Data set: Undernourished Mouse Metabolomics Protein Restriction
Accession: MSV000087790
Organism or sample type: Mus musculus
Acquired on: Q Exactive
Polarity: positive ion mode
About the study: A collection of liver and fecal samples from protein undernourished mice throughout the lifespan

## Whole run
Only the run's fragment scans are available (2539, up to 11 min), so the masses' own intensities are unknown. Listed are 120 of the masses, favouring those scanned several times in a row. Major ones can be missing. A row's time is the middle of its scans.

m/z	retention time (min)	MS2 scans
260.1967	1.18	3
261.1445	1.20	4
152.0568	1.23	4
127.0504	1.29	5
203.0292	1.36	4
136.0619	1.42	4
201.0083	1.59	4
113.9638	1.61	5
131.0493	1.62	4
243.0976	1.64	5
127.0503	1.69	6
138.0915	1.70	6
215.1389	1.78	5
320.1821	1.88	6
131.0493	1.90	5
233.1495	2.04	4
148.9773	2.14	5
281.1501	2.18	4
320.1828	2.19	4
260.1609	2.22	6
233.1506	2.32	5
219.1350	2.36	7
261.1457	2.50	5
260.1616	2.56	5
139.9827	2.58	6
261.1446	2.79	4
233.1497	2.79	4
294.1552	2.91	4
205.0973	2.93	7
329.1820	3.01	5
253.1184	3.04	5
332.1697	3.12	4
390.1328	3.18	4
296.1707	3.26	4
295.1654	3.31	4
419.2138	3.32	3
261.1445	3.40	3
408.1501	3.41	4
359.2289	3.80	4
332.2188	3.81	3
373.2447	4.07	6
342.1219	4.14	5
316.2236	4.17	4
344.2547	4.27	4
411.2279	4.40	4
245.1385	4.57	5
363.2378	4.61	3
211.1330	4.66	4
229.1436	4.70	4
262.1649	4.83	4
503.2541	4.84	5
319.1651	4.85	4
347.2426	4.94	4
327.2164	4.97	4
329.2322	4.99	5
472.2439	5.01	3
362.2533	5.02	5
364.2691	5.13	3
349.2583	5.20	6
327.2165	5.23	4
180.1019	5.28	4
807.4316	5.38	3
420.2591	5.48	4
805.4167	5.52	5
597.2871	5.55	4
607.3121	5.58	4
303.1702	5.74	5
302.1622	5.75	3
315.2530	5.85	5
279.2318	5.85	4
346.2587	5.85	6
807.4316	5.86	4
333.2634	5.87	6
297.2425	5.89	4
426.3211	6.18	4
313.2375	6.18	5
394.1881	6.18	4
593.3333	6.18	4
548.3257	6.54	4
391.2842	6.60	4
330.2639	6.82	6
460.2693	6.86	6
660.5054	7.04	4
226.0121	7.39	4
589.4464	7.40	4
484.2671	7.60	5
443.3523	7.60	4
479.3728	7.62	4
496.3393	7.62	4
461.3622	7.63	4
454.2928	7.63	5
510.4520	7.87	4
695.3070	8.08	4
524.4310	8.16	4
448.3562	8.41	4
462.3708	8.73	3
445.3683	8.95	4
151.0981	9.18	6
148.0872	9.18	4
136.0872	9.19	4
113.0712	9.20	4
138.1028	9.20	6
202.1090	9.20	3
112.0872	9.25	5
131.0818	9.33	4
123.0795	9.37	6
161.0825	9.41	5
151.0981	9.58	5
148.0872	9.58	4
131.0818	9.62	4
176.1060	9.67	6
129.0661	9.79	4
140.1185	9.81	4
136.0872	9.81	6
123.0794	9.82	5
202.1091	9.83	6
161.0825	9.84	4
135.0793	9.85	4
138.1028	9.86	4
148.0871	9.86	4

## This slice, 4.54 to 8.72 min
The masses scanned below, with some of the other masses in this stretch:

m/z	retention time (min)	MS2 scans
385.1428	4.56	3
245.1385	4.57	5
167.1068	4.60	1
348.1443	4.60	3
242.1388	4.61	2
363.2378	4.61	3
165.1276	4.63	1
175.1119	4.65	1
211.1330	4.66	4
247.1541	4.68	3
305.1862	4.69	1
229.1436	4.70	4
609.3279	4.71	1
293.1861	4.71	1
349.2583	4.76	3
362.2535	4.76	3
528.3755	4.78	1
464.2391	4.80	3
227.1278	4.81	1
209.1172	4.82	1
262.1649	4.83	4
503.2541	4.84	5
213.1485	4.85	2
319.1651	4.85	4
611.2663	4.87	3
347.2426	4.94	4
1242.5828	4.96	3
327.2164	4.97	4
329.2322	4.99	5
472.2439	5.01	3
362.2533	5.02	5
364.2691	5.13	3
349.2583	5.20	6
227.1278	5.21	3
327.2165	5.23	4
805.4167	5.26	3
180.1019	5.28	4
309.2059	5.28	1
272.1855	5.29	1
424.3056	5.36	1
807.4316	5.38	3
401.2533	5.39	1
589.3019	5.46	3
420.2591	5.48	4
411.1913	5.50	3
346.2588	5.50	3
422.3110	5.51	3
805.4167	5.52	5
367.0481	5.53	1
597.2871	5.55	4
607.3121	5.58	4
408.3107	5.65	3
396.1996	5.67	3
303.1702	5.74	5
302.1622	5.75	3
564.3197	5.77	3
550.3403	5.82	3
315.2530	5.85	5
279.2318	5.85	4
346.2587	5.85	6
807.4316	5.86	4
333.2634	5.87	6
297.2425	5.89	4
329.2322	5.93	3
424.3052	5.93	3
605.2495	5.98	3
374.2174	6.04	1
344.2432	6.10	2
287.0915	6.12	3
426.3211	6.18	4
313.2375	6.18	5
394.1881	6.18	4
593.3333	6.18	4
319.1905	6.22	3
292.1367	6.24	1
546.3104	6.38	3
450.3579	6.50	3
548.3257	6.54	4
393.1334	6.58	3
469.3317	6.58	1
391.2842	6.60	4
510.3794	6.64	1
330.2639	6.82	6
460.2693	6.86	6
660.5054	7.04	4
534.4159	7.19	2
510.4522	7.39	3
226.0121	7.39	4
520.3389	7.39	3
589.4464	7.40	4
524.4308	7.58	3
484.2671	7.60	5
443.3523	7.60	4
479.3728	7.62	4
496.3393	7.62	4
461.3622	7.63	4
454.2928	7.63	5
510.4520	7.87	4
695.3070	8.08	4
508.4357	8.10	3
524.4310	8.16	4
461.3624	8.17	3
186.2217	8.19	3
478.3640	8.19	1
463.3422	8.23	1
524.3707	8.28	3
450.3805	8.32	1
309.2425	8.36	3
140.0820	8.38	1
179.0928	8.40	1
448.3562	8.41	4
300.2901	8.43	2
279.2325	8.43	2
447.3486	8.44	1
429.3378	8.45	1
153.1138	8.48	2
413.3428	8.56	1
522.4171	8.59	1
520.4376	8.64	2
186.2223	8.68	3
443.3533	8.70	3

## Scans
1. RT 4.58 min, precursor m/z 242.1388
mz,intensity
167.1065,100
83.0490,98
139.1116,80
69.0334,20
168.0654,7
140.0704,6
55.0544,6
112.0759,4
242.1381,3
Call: The ion is C12H20NO4+. Confidence 1.00.
Annotated peaks:
- m/z 242.1381 precursor
- m/z 168.0654 C8H10NO3+ loss of C4H10O
- m/z 167.1065 C10H15O2+ loss of C2H5NO2
- m/z 140.0704 C7H10NO2+
- m/z 139.1116 C9H15O+
- m/z 83.0490 C5H7O+
- m/z 69.0334 C4H5O+
- m/z 55.0544 C4H7+

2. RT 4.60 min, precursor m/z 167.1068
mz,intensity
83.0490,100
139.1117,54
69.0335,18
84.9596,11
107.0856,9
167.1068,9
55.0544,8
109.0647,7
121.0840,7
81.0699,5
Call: The ion is C10H15O2+. Confidence 1.00.
Annotated peaks:
- m/z 167.1068 precursor
- m/z 139.1117 C9H15O+ loss of CO
- m/z 109.0647 C7H9O+ loss of C3H6O
- m/z 107.0856 C8H11+ loss of C2H4O2
- m/z 83.0490 C5H7O+ loss of C5H8O
- m/z 81.0699 C6H9+ loss of C4H6O2
- m/z 69.0335 C4H5O+ loss of C6H10O
- m/z 55.0544 C4H7+

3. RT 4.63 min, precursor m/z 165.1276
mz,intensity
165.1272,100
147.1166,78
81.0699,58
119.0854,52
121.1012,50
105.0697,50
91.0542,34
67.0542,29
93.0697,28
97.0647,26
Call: The ion is C11H17O+. Confidence 1.00. Likely class: Organooxygen compounds. Possibly formed in the source.
Annotated peaks:
- m/z 165.1272 precursor
- m/z 147.1166 C11H15+ loss of H2O
- m/z 121.1012 C9H13+ loss of C2H4O
- m/z 119.0854 C9H11+ loss of C2H6O
- m/z 105.0697 C8H9+ loss of C3H8O
- m/z 97.0647 C6H9O+ loss of C5H8
- m/z 93.0697 C7H9+ loss of C4H8O
- m/z 91.0542 C7H7+ loss of C4H10O
- m/z 81.0699 C6H9+ loss of C5H8O
- m/z 67.0542 C5H7+ loss of C6H10O

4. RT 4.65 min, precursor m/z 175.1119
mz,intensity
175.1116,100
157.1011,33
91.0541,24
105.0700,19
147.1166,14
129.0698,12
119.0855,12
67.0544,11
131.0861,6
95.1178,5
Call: The ion is C12H15O+. Possibly formed in the source. Confidence 1.00.
Annotated peaks:
- m/z 175.1116 precursor
- m/z 157.1011 C12H13+ loss of H2O
- m/z 147.1166 C11H15+ loss of CO
- m/z 131.0861 C10H11+ loss of C2H4O
- m/z 129.0698 C10H9+ loss of C2H6O
- m/z 119.0855 C9H11+ loss of C3H4O
- m/z 105.0700 C8H9+ loss of C4H6O
- m/z 91.0541 C7H7+ loss of C5H8O
- m/z 67.0544 C5H7+

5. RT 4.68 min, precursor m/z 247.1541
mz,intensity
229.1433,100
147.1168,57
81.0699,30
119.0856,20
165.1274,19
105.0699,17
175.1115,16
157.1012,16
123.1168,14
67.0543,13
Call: Ion C12H23O5+, likely [M+H]+ of C12H22O5; structure open. Confidence 0.99.
Annotated peaks:
- m/z 229.1433 C12H21O4+ loss of H2O
- m/z 175.1115 C12H15O+
- m/z 165.1274 C11H17O+
- m/z 157.1012 C12H13+
- m/z 147.1168 C11H15+
- m/z 123.1168 C9H15+
- m/z 119.0856 C9H11+
- m/z 105.0699 C8H9+
- m/z 81.0699 C6H9+
- m/z 67.0543 C5H7+
Possible structures for C12H22O5 [M+H]+ (probability):
- 3-hydroxydodecanedioic acid, O=C(O)CCCCCCCCC(O)CC(=O)O: 0.23
- 4-hydroxydodecanedioic acid, O=C(O)CCCCCCCC(O)CCC(=O)O (in silico): 0.07
- 5-hydroxydodecanedioic acid, O=C(O)CCCCCCC(O)CCCC(=O)O: 0.05
- 6-hydroxydodecanedioic acid, O=C(O)CCCCCC(O)CCCCC(=O)O: 0.04
- something else: 0.61

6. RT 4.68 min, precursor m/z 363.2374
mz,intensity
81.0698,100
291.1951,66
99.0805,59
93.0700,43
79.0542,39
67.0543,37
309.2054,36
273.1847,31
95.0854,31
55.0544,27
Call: Ion C18H35O7+, likely [M+H]+ of C18H34O7; structure open. Confidence 0.97.
Annotated peaks:
- m/z 309.2054 C18H29O4+ loss of 3 H2O
- m/z 291.1951 C18H27O3+
- m/z 273.1847 C18H25O2+
- m/z 99.0805 C6H11O+
- m/z 95.0854 C7H11+
- m/z 93.0700 C7H9+
- m/z 81.0698 C6H9+
- m/z 79.0542 C6H7+
- m/z 67.0543 C5H7+
- m/z 55.0544 C4H7+

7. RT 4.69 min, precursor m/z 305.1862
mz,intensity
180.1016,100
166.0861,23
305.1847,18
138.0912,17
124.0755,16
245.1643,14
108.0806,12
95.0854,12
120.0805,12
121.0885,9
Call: The ion is C17H25N2O3+. Confidence 0.98.
Annotated peaks:
- m/z 305.1847 precursor
- m/z 245.1643 C15H21N2O+ loss of C2H4O2
- m/z 180.1016 C10H14NO2+
- m/z 166.0861 C9H12NO2+
- m/z 138.0912 C8H12NO+
- m/z 124.0755 C7H10NO+
- m/z 120.0805 C8H10N+
- m/z 108.0806 C7H10N+
- m/z 95.0854 C7H11+

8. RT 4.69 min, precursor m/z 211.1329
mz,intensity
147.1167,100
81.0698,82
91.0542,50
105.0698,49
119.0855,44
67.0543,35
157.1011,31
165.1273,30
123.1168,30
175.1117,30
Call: Comes out with scan 5, and the two masses fit one molecule, C12H22O5, as [M+H]+ there and [M+H-2H2O]+ here. The ion is then C12H19O3+.
Annotated peaks:
- m/z 175.1117 C12H15O+ loss of 2 H2O
- m/z 165.1273 C11H17O+ loss of CH2O2
- m/z 157.1011 C12H13+ loss of 3 H2O
- m/z 147.1167 C11H15+ loss of CH2O2 + H2O
- m/z 123.1168 C9H15+ loss of C3H4O3
- m/z 119.0855 C9H11+ loss of C3H8O3
- m/z 105.0698 C8H9+
- m/z 91.0542 C7H7+
- m/z 81.0698 C6H9+
- m/z 67.0543 C5H7+

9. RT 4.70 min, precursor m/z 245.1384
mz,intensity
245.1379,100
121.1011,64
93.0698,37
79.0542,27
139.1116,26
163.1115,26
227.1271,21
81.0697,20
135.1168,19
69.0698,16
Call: The ion is C12H21O5+. Confidence 1.00.
Annotated peaks:
- m/z 245.1379 precursor
- m/z 227.1271 C12H19O4+ loss of H2O
- m/z 163.1115 C11H15O+
- m/z 139.1116 C9H15O+
- m/z 135.1168 C10H15+
- m/z 121.1011 C9H13+
- m/z 93.0698 C7H9+
- m/z 81.0697 C6H9+
- m/z 79.0542 C6H7+
- m/z 69.0698 C5H9+

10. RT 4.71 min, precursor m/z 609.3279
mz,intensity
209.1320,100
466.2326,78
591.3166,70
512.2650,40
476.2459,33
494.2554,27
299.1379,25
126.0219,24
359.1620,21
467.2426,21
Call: Ion C33H45N4O7+, likely [M+H]+ of C33H44N4O7; structure open. Confidence 0.96.
Annotated peaks:
- m/z 591.3166 C33H43N4O6+ loss of H2O
- m/z 512.2650 C29H38NO7+ loss of C4H7N3
- m/z 476.2459 C32H32N2O2+•
- m/z 467.2426 C28H35O6+
- m/z 466.2326 C26H32N3O5+
- m/z 359.1620 C22H21N3O2+•
- m/z 299.1379 C17H19N2O3+
- m/z 209.1320 C16H17+

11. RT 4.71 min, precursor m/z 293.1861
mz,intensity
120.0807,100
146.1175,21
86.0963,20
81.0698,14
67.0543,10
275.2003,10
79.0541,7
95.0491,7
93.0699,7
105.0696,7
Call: Ion C16H25N2O3+, likely [M+H]+ of C16H24N2O3; structure open. Confidence 0.94. Likely class: Carboxylic acids and derivatives.
Annotated peaks:
- m/z 146.1175 C7H16NO2+
- m/z 120.0807 C8H10N+
- m/z 105.0696 C8H9+
- m/z 95.0491 C6H7O+
- m/z 93.0699 C7H9+
- m/z 86.0963 C5H12N+
- m/z 81.0698 C6H9+
- m/z 79.0541 C6H7+
- m/z 67.0543 C5H7+
Possible structures for C16H24N2O3 [M+H]+ (probability):
- COC(=O)C(CC(C)C)NC(=O)C(N)Cc1ccccc1: 0.20
- something else: 0.80

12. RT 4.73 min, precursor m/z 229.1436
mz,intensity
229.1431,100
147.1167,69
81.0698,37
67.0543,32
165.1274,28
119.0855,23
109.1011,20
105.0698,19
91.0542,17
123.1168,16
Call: Elutes with scan 5, and the two masses fit one molecule, C12H22O5, as [M+H]+ there and [M+H-H2O]+ here. Going by this scan only: Lipid FA 12:2;O2 (C12H20O4, [M+H]+), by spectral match. Only the carbons, unsaturation and extra oxygens of the chain are known.
Annotated peaks:
- m/z 229.1431 precursor
- m/z 165.1274 C11H17O+ loss of CH2O2 + H2O
- m/z 147.1167 C11H15+
- m/z 123.1168 C9H15+
- m/z 119.0855 C9H11+
- m/z 109.1011 C8H13+
- m/z 105.0698 C8H9+
- m/z 91.0542 C7H7+
- m/z 81.0698 C6H9+
- m/z 67.0543 C5H7+

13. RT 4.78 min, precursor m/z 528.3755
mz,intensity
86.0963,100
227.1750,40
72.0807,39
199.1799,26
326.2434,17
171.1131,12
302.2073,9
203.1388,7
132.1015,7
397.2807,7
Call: Ion C26H50N5O6+, likely [M+H]+ of C26H49N5O6; structure open. Confidence 0.99.
Annotated peaks:
- m/z 397.2807 C20H37N4O4+
- m/z 326.2434 C17H32N3O3+
- m/z 302.2073 C14H28N3O4+
- m/z 227.1750 C12H23N2O2+
- m/z 203.1388 C9H19N2O3+
- m/z 199.1799 C11H23N2O+
- m/z 171.1131 C8H15N2O2+
- m/z 132.1015 C6H14NO2+
- m/z 86.0963 C5H12N+
- m/z 72.0807 C4H10N+

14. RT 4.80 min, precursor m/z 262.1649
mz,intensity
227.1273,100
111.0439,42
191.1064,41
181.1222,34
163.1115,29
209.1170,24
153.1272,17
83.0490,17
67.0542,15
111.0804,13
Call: Formula C12H20O5, ion [M+NH4]+. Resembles 4-Oxododecanedioic acid (O=C(O)CCCCCCCC(=O)CCC(=O)O) but not peak for peak; possibly an isomer. Shorthand FA 12:2;O3.
Annotated peaks:
- m/z 227.1273 C12H19O4+ loss of H2O + NH3
- m/z 209.1170 C12H17O3+ loss of 2 H2O + NH3
- m/z 191.1064 C12H15O2+
- m/z 181.1222 C11H17O2+
- m/z 163.1115 C11H15O+
- m/z 153.1272 C10H17O+
- m/z 111.0804 C7H11O+
- m/z 111.0439 C6H7O2+
- m/z 83.0490 C5H7O+

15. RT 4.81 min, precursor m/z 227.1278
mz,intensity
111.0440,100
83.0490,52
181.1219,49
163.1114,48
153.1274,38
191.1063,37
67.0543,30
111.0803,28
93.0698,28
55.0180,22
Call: Comes out with scan 14, and the two masses fit one molecule, C12H20O5, as [M+NH4]+ there and [M+H-H2O]+ here. The ion is then C12H19O4+.
Annotated peaks:
- m/z 191.1063 C12H15O2+ loss of 2 H2O
- m/z 181.1219 C11H17O2+ loss of CH2O2
- m/z 163.1114 C11H15O+ loss of CH2O2 + H2O
- m/z 153.1274 C10H17O+ loss of C2H2O3
- m/z 111.0803 C7H11O+
- m/z 111.0440 C6H7O2+
- m/z 93.0698 C7H9+
- m/z 83.0490 C5H7O+
- m/z 67.0543 C5H7+
- m/z 55.0180 C3H3O+

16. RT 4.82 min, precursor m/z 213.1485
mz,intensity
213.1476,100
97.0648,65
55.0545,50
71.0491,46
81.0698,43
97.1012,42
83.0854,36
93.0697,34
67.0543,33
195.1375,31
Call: Formula only (level 4): ion C12H21O3+; adduct uncertain.
Annotated peaks:
- m/z 213.1476 precursor
- m/z 195.1375 C12H19O2+ loss of H2O
- m/z 97.1012 C7H13+
- m/z 97.0648 C6H9O+
- m/z 93.0697 C7H9+
- m/z 83.0854 C6H11+
- m/z 81.0698 C6H9+
- m/z 71.0491 C4H7O+
- m/z 67.0543 C5H7+
- m/z 55.0545 C4H7+

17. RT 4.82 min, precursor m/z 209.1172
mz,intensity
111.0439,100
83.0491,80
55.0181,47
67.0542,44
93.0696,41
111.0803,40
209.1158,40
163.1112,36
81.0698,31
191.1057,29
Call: Comes out with scan 14, and together they fit one molecule, C12H20O5, as [M+NH4]+ there and [M+H-2H2O]+ here. The ion is then C12H17O3+.
Annotated peaks:
- m/z 209.1158 precursor
- m/z 191.1057 C12H15O2+ loss of H2O
- m/z 163.1112 C11H15O+ loss of CH2O2
- m/z 111.0803 C7H11O+ loss of C5H6O2
- m/z 111.0439 C6H7O2+ loss of C6H10O
- m/z 93.0696 C7H9+
- m/z 83.0491 C5H7O+
- m/z 81.0698 C6H9+
- m/z 67.0542 C5H7+
- m/z 55.0181 C3H3O+

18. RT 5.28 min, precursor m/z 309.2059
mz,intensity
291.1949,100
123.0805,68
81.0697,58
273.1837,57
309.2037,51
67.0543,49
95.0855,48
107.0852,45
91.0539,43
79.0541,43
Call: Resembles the [M+H-H2O]+ spectrum of FA 18:3;O2 (m/z 293.2111); the precursor differs by +O. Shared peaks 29, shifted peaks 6. Ion formula C18H29O4+. Probably an extra oxygen (hydroxylated or oxidized form); the site is not known. Treat the relationship as a lead only.
Annotated peaks:
- m/z 309.2037 precursor
- m/z 291.1949 C18H27O3+ loss of H2O
- m/z 123.0805 C8H11O+
- m/z 107.0852 C8H11+
- m/z 95.0855 C7H11+
- m/z 91.0539 C7H7+
- m/z 81.0697 C6H9+
- m/z 79.0541 C6H7+
- m/z 67.0543 C5H7+

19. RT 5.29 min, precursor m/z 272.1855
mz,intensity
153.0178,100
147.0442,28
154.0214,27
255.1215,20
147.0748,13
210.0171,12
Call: Ion formula probably C14H26NO4+. A better scan would help confirm this.

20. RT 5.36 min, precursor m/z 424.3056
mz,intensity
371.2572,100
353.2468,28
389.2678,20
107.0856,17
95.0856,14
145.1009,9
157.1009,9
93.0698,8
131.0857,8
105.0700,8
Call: Ion C24H42NO5+, likely [M+NH4]+ of C24H38O5; structure open. Confidence 0.96.
Annotated peaks:
- m/z 389.2678 C24H37O4+ loss of H2O + NH3
- m/z 371.2572 C24H35O3+ loss of 2 H2O + NH3
- m/z 353.2468 C24H33O2+
- m/z 157.1009 C12H13+
- m/z 145.1009 C11H13+
- m/z 131.0857 C10H11+
- m/z 107.0856 C8H11+
- m/z 105.0700 C8H9+
- m/z 95.0856 C7H11+
- m/z 93.0698 C7H9+
Possible structures for C24H38O5 [M+NH4]+ (probability):
- 3-Dehydrocholic acid, CC(CCC(=O)O)C1CCC2C3C(O)CC4CC(=O)CCC4(C)C3CC(O)C12C: 0.43
- CC(CCC(=O)O)C1CC(O)C2=C3CCC4CC(O)CCC4(C)C3CC(O)C21C: 0.05
- something else: 0.52

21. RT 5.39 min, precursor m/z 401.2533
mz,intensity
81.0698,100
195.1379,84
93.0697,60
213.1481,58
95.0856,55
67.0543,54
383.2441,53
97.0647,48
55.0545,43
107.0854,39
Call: The ion is C21H37O7+. Confidence 0.99.
Annotated peaks:
- m/z 383.2441 C21H35O6+ loss of H2O
- m/z 213.1481 C12H21O3+
- m/z 195.1379 C12H19O2+
- m/z 107.0854 C8H11+
- m/z 97.0647 C6H9O+
- m/z 95.0856 C7H11+
- m/z 93.0697 C7H9+
- m/z 81.0698 C6H9+
- m/z 67.0543 C5H7+
- m/z 55.0545 C4H7+

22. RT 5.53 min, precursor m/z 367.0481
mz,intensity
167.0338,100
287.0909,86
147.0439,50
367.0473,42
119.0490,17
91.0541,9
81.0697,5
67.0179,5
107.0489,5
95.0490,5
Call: Ion C16H15O8S+, likely [M+H]+ of C16H14O8S; structure open. Confidence 0.95.
Annotated peaks:
- m/z 367.0473 precursor
- m/z 287.0909 C16H15O5+ loss of SO3
- m/z 167.0338 C8H7O4+
- m/z 147.0439 C9H7O2+
- m/z 119.0490 C8H7O+
- m/z 107.0489 C7H7O+
- m/z 95.0490 C6H7O+
- m/z 91.0541 C7H7+
- m/z 81.0697 C6H9+
- m/z 67.0179 C4H3O+

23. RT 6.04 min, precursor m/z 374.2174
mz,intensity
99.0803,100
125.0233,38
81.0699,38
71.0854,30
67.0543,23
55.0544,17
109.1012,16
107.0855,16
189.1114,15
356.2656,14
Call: Ion C18H32NO7+, likely [M+NH4]+ of C18H28O7; structure open. Confidence 0.90.
Annotated peaks:
- m/z 189.1114 C9H17O4+
- m/z 125.0233 C6H5O3+
- m/z 109.1012 C8H13+
- m/z 107.0855 C8H11+
- m/z 99.0803 C6H11O+
- m/z 81.0699 C6H9+
- m/z 71.0854 C5H11+
- m/z 67.0543 C5H7+
- m/z 55.0544 C4H7+
Possible structures for C18H28O7 [M+NH4]+ (probability):
- OC1(O)C(C2COC3(CCCCC3)O2)OC2OC3(CCCCC3)OC21: 0.23
- OC1(O)OC(C2COC3(CCCCC3)O2)C2OC3(CCCCC3)OC21: 0.23
- something else: 0.54

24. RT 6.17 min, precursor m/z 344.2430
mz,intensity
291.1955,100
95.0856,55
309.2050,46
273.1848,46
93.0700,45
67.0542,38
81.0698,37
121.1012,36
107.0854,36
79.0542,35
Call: Ion C18H34NO5+, likely [M+NH4]+ of C18H30O5; structure open. Confidence 0.93.
Annotated peaks:
- m/z 309.2050 C18H29O4+ loss of H2O + NH3
- m/z 291.1955 C18H27O3+ loss of 2 H2O + NH3
- m/z 273.1848 C18H25O2+
- m/z 121.1012 C9H13+
- m/z 107.0854 C8H11+
- m/z 95.0856 C7H11+
- m/z 93.0700 C7H9+
- m/z 81.0698 C6H9+
- m/z 79.0542 C6H7+
- m/z 67.0542 C5H7+

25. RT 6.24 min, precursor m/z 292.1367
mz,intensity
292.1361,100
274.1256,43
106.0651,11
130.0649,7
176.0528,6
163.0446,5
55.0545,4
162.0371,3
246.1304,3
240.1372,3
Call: Ion C16H22NO2S+, likely [M+H]+ of C16H21NO2S; structure open. Confidence 0.81.
Annotated peaks:
- m/z 292.1361 precursor
- m/z 274.1256 C16H20NOS+ loss of H2O
- m/z 246.1304 C15H20NS+ loss of CH2O2
- m/z 240.1372 C16H18NO+
- m/z 176.0528 C10H10NS+
- m/z 163.0446 C9H9NS+•
- m/z 162.0371 C9H8NS+
- m/z 130.0649 C9H8N+
- m/z 106.0651 C7H8N+
- m/z 55.0545 C4H7+

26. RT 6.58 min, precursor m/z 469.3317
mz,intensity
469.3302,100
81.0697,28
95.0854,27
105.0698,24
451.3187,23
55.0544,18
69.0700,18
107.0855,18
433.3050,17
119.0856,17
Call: The ion is C30H45O4+. Confidence 0.99.
Annotated peaks:
- m/z 469.3302 precursor
- m/z 451.3187 C30H43O3+ loss of H2O
- m/z 119.0856 C9H11+
- m/z 107.0855 C8H11+
- m/z 105.0698 C8H9+
- m/z 95.0854 C7H11+
- m/z 81.0697 C6H9+
- m/z 69.0700 C5H9+
- m/z 55.0544 C4H7+

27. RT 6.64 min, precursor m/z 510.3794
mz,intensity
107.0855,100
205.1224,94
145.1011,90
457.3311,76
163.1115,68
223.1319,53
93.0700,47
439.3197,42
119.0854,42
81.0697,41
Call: The ion is C29H52NO6+. Confidence 0.96.
Annotated peaks:
- m/z 457.3311 C29H45O4+ loss of 2 H2O + NH3
- m/z 439.3197 C29H43O3+
- m/z 223.1319 C13H19O3+
- m/z 205.1224 C13H17O2+
- m/z 163.1115 C11H15O+
- m/z 145.1011 C11H13+
- m/z 119.0854 C9H11+
- m/z 107.0855 C8H11+
- m/z 93.0700 C7H9+
- m/z 81.0697 C6H9+

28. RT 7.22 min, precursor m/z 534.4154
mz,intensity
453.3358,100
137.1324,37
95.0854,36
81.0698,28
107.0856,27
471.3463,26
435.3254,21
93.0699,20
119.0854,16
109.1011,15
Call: Ion formula probably C32H56NO5+. Confidence 0.65.
Annotated peaks:
- m/z 471.3463 C30H47O4+
- m/z 453.3358 C30H45O3+
- m/z 435.3254 C30H43O2+
- m/z 137.1324 C10H17+
- m/z 119.0854 C9H11+
- m/z 109.1011 C8H13+
- m/z 107.0856 C8H11+
- m/z 95.0854 C7H11+
- m/z 93.0699 C7H9+
- m/z 81.0698 C6H9+

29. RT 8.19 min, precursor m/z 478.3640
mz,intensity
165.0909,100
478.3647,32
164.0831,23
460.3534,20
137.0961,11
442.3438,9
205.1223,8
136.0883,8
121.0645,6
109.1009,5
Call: Formula only (level 4): C27H47N3O4, [M+H]+.
Annotated peaks:
- m/z 478.3647 precursor
- m/z 460.3534 C27H46N3O3+ loss of H2O
- m/z 442.3438 C27H44N3O2+ loss of 2 H2O
- m/z 205.1223 C13H17O2+
- m/z 165.0909 C10H13O2+
- m/z 164.0831 C10H12O2+•
- m/z 137.0961 C9H13O+
- m/z 121.0645 C8H9O+
- m/z 109.1009 C8H13+

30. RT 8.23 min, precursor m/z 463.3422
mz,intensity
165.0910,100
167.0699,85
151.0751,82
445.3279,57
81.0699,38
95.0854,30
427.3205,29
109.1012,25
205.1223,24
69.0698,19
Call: The ion is C28H47O5+. Confidence 0.99. Likely class: Prenol lipids.
Annotated peaks:
- m/z 427.3205 C28H43O3+ loss of 2 H2O
- m/z 205.1223 C13H17O2+
- m/z 167.0699 C9H11O3+
- m/z 165.0910 C10H13O2+
- m/z 151.0751 C9H11O2+
- m/z 109.1012 C8H13+
- m/z 95.0854 C7H11+
- m/z 81.0699 C6H9+
- m/z 69.0698 C5H9+

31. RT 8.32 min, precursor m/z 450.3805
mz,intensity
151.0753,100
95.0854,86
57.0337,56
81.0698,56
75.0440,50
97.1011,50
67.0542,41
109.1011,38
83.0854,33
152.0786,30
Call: Ion C24H52NO6+, likely [M+NH4]+ of C24H48O6; structure open. Confidence 0.94.
Annotated peaks:
- m/z 151.0753 C9H11O2+
- m/z 109.1011 C8H13+
- m/z 97.1011 C7H13+
- m/z 95.0854 C7H11+
- m/z 83.0854 C6H11+
- m/z 81.0698 C6H9+
- m/z 75.0440 C3H7O2+
- m/z 67.0542 C5H7+
- m/z 57.0337 C3H5O+

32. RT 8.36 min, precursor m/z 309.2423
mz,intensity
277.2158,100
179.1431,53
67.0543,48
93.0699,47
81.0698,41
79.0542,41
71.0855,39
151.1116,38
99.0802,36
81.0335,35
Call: The ion is C19H33O3+. Confidence 1.00.
Annotated peaks:
- m/z 277.2158 C18H29O2+ loss of CH4O
- m/z 179.1431 C12H19O+
- m/z 151.1116 C10H15O+
- m/z 99.0802 C6H11O+
- m/z 93.0699 C7H9+
- m/z 81.0698 C6H9+
- m/z 81.0335 C5H5O+
- m/z 79.0542 C6H7+
- m/z 71.0855 C5H11+
- m/z 67.0543 C5H7+

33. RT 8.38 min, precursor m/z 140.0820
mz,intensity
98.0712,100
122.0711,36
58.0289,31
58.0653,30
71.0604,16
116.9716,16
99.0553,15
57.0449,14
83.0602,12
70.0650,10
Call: Ion C6H10N3O+, likely [M+H]+ of C6H9N3O; structure open. Confidence 0.92.
Annotated peaks:
- m/z 122.0711 C6H8N3+ loss of H2O
- m/z 99.0553 C4H7N2O+ loss of C2H3N
- m/z 98.0712 C4H8N3+ loss of C2H2O
- m/z 83.0602 C4H7N2+ loss of C2H3NO
- m/z 71.0604 C3H7N2+ loss of C3H3NO
- m/z 70.0650 C4H8N+ loss of C2H2N2O
- m/z 58.0653 C3H8N+ loss of C3H2N2O
- m/z 58.0289 C2H4NO+ loss of C4H6N2
- m/z 57.0449 C2H5N2+ loss of C4H5NO

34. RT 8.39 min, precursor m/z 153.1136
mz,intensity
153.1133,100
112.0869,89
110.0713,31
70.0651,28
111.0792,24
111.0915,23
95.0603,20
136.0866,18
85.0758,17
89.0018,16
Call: The ion is C7H13N4+. Confidence 0.99.
Annotated peaks:
- m/z 153.1133 precursor
- m/z 136.0866 C7H10N3+ loss of NH3
- m/z 112.0869 C5H10N3+ loss of C2H3N
- m/z 111.0915 C6H11N2+ loss of CH2N2
- m/z 110.0713 C5H8N3+ loss of C2H5N
- m/z 95.0603 C5H7N2+ loss of C2H6N2
- m/z 85.0758 C4H9N2+ loss of C3H4N2
- m/z 70.0651 C4H8N+ loss of C3H5N3

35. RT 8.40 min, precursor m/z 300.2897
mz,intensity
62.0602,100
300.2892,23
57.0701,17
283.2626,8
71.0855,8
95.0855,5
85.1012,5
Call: Level 2: Palmitoylethanolamide | C18H37NO2 | [M+H]+ | C(CCCCCCCC)CCCCCCC(=O)NCCO Chain, branch and double-bond positions are not determined.
Annotated peaks:
- m/z 300.2892 precursor
- m/z 283.2626 C18H35O2+ loss of NH3
- m/z 95.0855 C7H11+
- m/z 85.1012 C6H13+
- m/z 71.0855 C5H11+
- m/z 62.0602 C2H8NO+
- m/z 57.0701 C4H9+

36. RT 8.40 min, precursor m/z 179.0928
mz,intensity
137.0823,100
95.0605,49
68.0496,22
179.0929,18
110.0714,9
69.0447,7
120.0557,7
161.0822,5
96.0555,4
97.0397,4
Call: The ion is C8H11N4O+. Confidence 1.00.
Annotated peaks:
- m/z 179.0929 precursor
- m/z 161.0822 C8H9N4+ loss of H2O
- m/z 137.0823 C6H9N4+ loss of C2H2O
- m/z 120.0557 C6H6N3+ loss of C2H5NO
- m/z 110.0714 C5H8N3+ loss of C3H3NO
- m/z 97.0397 C4H5N2O+ loss of C4H6N2
- m/z 96.0555 C4H6N3+ loss of C4H5NO
- m/z 95.0605 C5H7N2+ loss of C3H4N2O
- m/z 69.0447 C3H5N2+
- m/z 68.0496 C4H6N+

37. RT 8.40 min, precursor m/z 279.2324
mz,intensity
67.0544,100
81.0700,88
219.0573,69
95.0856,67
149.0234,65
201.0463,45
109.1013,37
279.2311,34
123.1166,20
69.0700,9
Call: The ion is C18H31O2+. Confidence 0.99.
Annotated peaks:
- m/z 279.2311 precursor
- m/z 123.1166 C9H15+
- m/z 109.1013 C8H13+
- m/z 95.0856 C7H11+
- m/z 81.0700 C6H9+
- m/z 69.0700 C5H9+
- m/z 67.0544 C5H7+

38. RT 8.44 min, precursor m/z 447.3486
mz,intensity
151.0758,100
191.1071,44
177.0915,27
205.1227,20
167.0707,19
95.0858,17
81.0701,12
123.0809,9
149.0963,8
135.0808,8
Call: Ion C28H47O4+, likely [M+H]+ of C28H46O4; structure open. Confidence 0.91.
Annotated peaks:
- m/z 205.1227 C13H17O2+
- m/z 191.1071 C12H15O2+
- m/z 177.0915 C11H13O2+
- m/z 167.0707 C9H11O3+
- m/z 151.0758 C9H11O2+
- m/z 149.0963 C10H13O+
- m/z 135.0808 C9H11O+
- m/z 123.0809 C8H11O+
- m/z 95.0858 C7H11+
- m/z 81.0701 C6H9+
Possible structures for C28H46O4 [M+H]+ (probability):
- 13'-Carboxy-gamma-tocopherol, Cc1c(O)cc2c(c1C)OC(C)(CCCC(C)CCCC(C)CCCC(C)C(=O)O)CC2: 0.53
- CC1=C(C)C(=O)C(CCC(C)CCCC(C)CCCC(C)CCCC(C)C(=O)O)=CC1=O: 0.11
- COc1cc(C)c2c(c1)CCC(C)(CCCC(C)CCCC(C)CCCC(C)C(=O)O)O2: 0.03
- something else: 0.33

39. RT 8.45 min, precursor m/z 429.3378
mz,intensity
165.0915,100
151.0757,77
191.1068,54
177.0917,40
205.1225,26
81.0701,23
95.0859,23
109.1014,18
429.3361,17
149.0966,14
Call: Elutes with scan 38, and the two masses fit one molecule, C28H46O4, as [M+H]+ there and [M+H-H2O]+ here. So this ion is probably C28H45O3+.
Annotated peaks:
- m/z 429.3361 precursor
- m/z 205.1225 C13H17O2+
- m/z 191.1068 C12H15O2+
- m/z 177.0917 C11H13O2+
- m/z 165.0915 C10H13O2+
- m/z 151.0757 C9H11O2+
- m/z 149.0966 C10H13O+
- m/z 109.1014 C8H13+
- m/z 95.0859 C7H11+
- m/z 81.0701 C6H9+
Possible structures (probability):
- 13'-Carboxy-gamma-tocopherol, Cc1c(O)cc2c(c1C)OC(C)(CCCC(C)CCCC(C)CCCC(C)C(=O)O)CC2 as [M+H-H2O]+: 0.14
- CC(C)=CCCC(C)=CCCC(C)=CCCC(C)(O)CCc1cc(O)c(C)c(C)c1O as [M+H]+: 0.05
- CC(C)=CCCC(C)=CCCC(C)=CCCC(C)(O)CCc1c(C)c(O)cc(C)c1O as [M+H]+: 0.04
- something else: 0.77

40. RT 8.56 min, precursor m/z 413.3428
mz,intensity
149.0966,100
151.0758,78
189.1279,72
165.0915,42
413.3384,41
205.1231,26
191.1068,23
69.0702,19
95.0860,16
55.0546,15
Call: The ion is C28H45O2+. Confidence 0.99.
Annotated peaks:
- m/z 413.3384 precursor
- m/z 205.1231 C13H17O2+
- m/z 191.1068 C12H15O2+
- m/z 189.1279 C13H17O+
- m/z 165.0915 C10H13O2+
- m/z 151.0758 C9H11O2+
- m/z 149.0966 C10H13O+
- m/z 95.0860 C7H11+
- m/z 69.0702 C5H9+
- m/z 55.0546 C4H7+
Possible structures for C28H44O2 [M+H]+ (probability):
- CC(C)=CCCC(C)CCCC(C)=CCCC1(C)CCc2cc(O)c(C)c(C)c2O1: 0.27
- CC(=CCCC1(C)CCc2c(C)c(O)cc(C)c2O1)CCC=C(C)CCCC(C)C: 0.13
- something else: 0.60

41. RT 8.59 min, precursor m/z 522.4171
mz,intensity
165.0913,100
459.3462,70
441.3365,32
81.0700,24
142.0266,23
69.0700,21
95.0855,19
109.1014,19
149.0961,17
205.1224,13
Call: Ion C31H56NO5+, likely [M+NH4]+ of C31H52O5; structure open. Confidence 0.93.
Annotated peaks:
- m/z 459.3462 C29H47O4+
- m/z 441.3365 C29H45O3+
- m/z 205.1224 C13H17O2+
- m/z 165.0913 C10H13O2+
- m/z 149.0961 C10H13O+
- m/z 142.0266 C6H6O4+•
- m/z 109.1014 C8H13+
- m/z 95.0855 C7H11+
- m/z 81.0700 C6H9+
- m/z 69.0700 C5H9+

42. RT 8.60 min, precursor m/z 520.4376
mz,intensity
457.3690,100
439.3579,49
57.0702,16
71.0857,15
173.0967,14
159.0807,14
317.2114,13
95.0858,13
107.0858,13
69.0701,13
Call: Ion C32H58NO4+, likely [M+NH4]+ of C32H54O4; structure open. Confidence 0.93.
Annotated peaks:
- m/z 457.3690 C30H49O3+
- m/z 439.3579 C30H47O2+
- m/z 173.0967 C12H13O+
- m/z 159.0807 C11H11O+
- m/z 107.0858 C8H11+
- m/z 95.0858 C7H11+
- m/z 71.0857 C5H11+
- m/z 69.0701 C5H9+
- m/z 57.0702 C4H9+
Possible structures for C32H54O4 [M+NH4]+ (probability):
- diethyl 3,5-didecylbenzene-1,2-dicarboxylate, CCCCCCCCCCc1cc(CCCCCCCCCC)c(C(=O)OCC)c(C(=O)OCC)c1: 0.14
- something else: 0.86

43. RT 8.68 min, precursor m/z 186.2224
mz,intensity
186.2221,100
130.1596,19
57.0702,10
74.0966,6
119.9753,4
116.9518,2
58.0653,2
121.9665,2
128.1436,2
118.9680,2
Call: The ion is C12H28N+. Confidence 1.00.
Annotated peaks:
- m/z 186.2221 precursor
- m/z 130.1596 C8H20N+ loss of C4H8
- m/z 128.1436 C8H18N+ loss of C4H10
- m/z 74.0966 C4H12N+
- m/z 58.0653 C3H8N+
- m/z 57.0702 C4H9+

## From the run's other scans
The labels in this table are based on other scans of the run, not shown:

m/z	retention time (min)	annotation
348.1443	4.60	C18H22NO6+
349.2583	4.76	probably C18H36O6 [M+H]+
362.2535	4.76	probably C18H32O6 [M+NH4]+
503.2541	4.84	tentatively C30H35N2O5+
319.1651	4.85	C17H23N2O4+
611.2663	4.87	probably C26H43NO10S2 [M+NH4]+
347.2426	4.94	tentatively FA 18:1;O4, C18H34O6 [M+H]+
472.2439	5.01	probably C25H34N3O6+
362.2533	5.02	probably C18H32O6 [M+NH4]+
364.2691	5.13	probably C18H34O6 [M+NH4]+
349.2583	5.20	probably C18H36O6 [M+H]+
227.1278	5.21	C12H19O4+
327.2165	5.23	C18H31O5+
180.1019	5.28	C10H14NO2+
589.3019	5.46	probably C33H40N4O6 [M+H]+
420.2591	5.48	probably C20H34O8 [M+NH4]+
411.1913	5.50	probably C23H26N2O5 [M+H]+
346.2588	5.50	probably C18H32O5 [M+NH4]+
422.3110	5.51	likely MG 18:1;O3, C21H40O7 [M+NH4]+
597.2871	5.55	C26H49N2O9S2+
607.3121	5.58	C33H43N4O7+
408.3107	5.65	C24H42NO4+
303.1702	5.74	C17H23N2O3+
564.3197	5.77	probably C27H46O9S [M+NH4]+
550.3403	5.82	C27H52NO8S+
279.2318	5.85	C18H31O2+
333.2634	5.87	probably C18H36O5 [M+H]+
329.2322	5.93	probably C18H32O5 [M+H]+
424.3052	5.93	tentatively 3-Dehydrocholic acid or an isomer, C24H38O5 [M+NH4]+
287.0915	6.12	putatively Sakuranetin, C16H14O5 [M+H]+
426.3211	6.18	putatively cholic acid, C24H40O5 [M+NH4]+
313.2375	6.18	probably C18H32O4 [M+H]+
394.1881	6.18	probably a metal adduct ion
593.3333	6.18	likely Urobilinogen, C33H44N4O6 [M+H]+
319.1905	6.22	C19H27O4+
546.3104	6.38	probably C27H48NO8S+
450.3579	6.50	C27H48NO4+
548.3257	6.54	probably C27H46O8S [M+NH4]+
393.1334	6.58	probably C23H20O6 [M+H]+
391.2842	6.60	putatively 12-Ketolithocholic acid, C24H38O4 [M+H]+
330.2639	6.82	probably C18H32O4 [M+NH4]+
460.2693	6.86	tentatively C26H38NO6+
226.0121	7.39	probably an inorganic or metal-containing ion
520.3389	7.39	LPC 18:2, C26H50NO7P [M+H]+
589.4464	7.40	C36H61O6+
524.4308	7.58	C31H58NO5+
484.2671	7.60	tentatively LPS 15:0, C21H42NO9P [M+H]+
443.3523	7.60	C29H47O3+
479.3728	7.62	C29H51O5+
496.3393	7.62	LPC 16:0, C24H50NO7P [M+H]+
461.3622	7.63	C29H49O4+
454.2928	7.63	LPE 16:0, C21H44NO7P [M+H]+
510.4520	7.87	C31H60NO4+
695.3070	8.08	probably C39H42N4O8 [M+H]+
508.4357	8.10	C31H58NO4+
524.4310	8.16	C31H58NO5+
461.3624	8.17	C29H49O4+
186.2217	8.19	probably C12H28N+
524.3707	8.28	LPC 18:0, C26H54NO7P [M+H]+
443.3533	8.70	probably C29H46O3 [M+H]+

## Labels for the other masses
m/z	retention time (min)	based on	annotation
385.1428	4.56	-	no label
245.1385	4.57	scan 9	C12H21O5+
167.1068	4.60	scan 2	C10H15O2+
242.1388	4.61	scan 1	C12H20NO4+
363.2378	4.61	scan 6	probably C18H34O7 [M+H]+
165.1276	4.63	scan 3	C11H17O+
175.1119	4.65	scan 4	C12H15O+
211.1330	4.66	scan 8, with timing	probably [M+H-H2O]+ of the molecule that gives 229.1436 (putatively FA 12:2;O2)
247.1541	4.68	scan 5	probably C12H22O5 [M+H]+
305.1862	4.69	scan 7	C17H25N2O3+
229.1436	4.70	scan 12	putatively FA 12:2;O2, C12H20O4 [M+H]+
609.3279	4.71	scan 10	probably C33H44N4O7 [M+H]+
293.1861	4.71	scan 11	probably C16H24N2O3 [M+H]+
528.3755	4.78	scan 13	probably C26H49N5O6 [M+H]+
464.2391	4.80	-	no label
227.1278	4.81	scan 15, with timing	probably [M+H-H2O]+ of the molecule that gives 262.1649 (tentatively 4-Oxododecanedioic acid or an isomer)
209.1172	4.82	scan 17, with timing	probably [M+H-2H2O]+ of the molecule that gives 262.1649 (tentatively 4-Oxododecanedioic acid or an isomer)
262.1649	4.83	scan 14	tentatively 4-Oxododecanedioic acid or an isomer, C12H20O5 [M+NH4]+
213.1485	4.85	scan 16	C12H21O3+
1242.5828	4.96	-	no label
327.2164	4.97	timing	probably [M+H-H2O]+ of the molecule that gives 362.2533 (C18H32O6)
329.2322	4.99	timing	probably [M+H-H2O]+ of the molecule that gives 347.2426 (tentatively FA 18:1;O4)
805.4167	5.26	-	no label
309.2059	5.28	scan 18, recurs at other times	C18H29O4+ (perhaps background, or a peak's tail)
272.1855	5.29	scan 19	tentatively C14H26NO4+
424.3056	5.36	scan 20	probably C24H38O5 [M+NH4]+
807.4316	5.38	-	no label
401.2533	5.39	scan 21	C21H37O7+
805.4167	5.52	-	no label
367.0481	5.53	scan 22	probably C16H14O8S [M+H]+
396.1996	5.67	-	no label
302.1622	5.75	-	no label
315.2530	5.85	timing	probably [M+H-H2O]+ of the molecule that gives 333.2634 (C18H36O5)
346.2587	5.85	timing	probably [M+NH4]+ of the molecule that gives 329.2322 (C18H32O5)
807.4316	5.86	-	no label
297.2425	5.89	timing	probably [M+H-2H2O]+ of the molecule that gives 333.2634 (C18H36O5)
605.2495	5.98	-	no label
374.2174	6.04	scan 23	probably C18H28O7 [M+NH4]+
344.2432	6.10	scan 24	probably C18H30O5 [M+NH4]+
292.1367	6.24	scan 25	probably C16H21NO2S [M+H]+
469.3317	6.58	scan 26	C30H45O4+
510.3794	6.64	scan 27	C29H52NO6+
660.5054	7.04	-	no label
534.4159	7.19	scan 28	tentatively C32H56NO5+
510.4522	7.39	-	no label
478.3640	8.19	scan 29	probably C27H47N3O4 [M+H]+
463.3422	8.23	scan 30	C28H47O5+
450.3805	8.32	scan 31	probably C24H48O6 [M+NH4]+
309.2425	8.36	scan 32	C19H33O3+
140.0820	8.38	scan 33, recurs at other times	probably C6H9N3O [M+H]+ (perhaps background, or a peak's tail)
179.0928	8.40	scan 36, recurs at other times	C8H11N4O+ (perhaps background, or a peak's tail)
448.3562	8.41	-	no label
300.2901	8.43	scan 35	putatively Palmitoylethanolamide or an isomer, C18H37NO2 [M+H]+
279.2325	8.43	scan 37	C18H31O2+
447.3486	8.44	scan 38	probably C28H46O4 [M+H]+
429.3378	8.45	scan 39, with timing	probably [M+H-H2O]+ of the molecule that gives 447.3486 (C28H46O4)
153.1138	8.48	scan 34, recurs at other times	C7H13N4+ (perhaps background, or a peak's tail)
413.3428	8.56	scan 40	C28H45O2+
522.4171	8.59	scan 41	probably C31H52O5 [M+NH4]+
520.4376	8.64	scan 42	probably C32H54O4 [M+NH4]+
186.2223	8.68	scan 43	C12H28N+

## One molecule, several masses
- At 4.70 min, 2 masses probably come from one molecule, putatively FA 12:2;O2 (C12H20O4): 229.1436 [M+H]+ and 211.1330 [M+H-H2O]+.
- At 4.83 min, 3 masses probably come from one molecule, tentatively 4-Oxododecanedioic acid or an isomer (C12H20O5): 262.1649 [M+NH4]+, 227.1278 [M+H-H2O]+ and 209.1172 [M+H-2H2O]+.
- At 4.94 min, 2 masses probably come from one molecule, tentatively FA 18:1;O4 (C18H34O6): 347.2426 [M+H]+ and 329.2322 [M+H-H2O]+.
- At 5.02 min, 2 masses probably come from one molecule, C18H32O6: 362.2533 [M+NH4]+ and 327.2164 [M+H-H2O]+.
- At 5.87 min, 3 masses probably come from one molecule, C18H36O5: 333.2634 [M+H]+, 315.2530 [M+H-H2O]+ and 297.2425 [M+H-2H2O]+.
- At 5.93 min, 2 masses probably come from one molecule, C18H32O5: 329.2322 [M+H]+ and 346.2587 [M+NH4]+.
- At 8.44 min, 2 masses probably come from one molecule, C28H46O4: 447.3486 [M+H]+ and 429.3378 [M+H-H2O]+.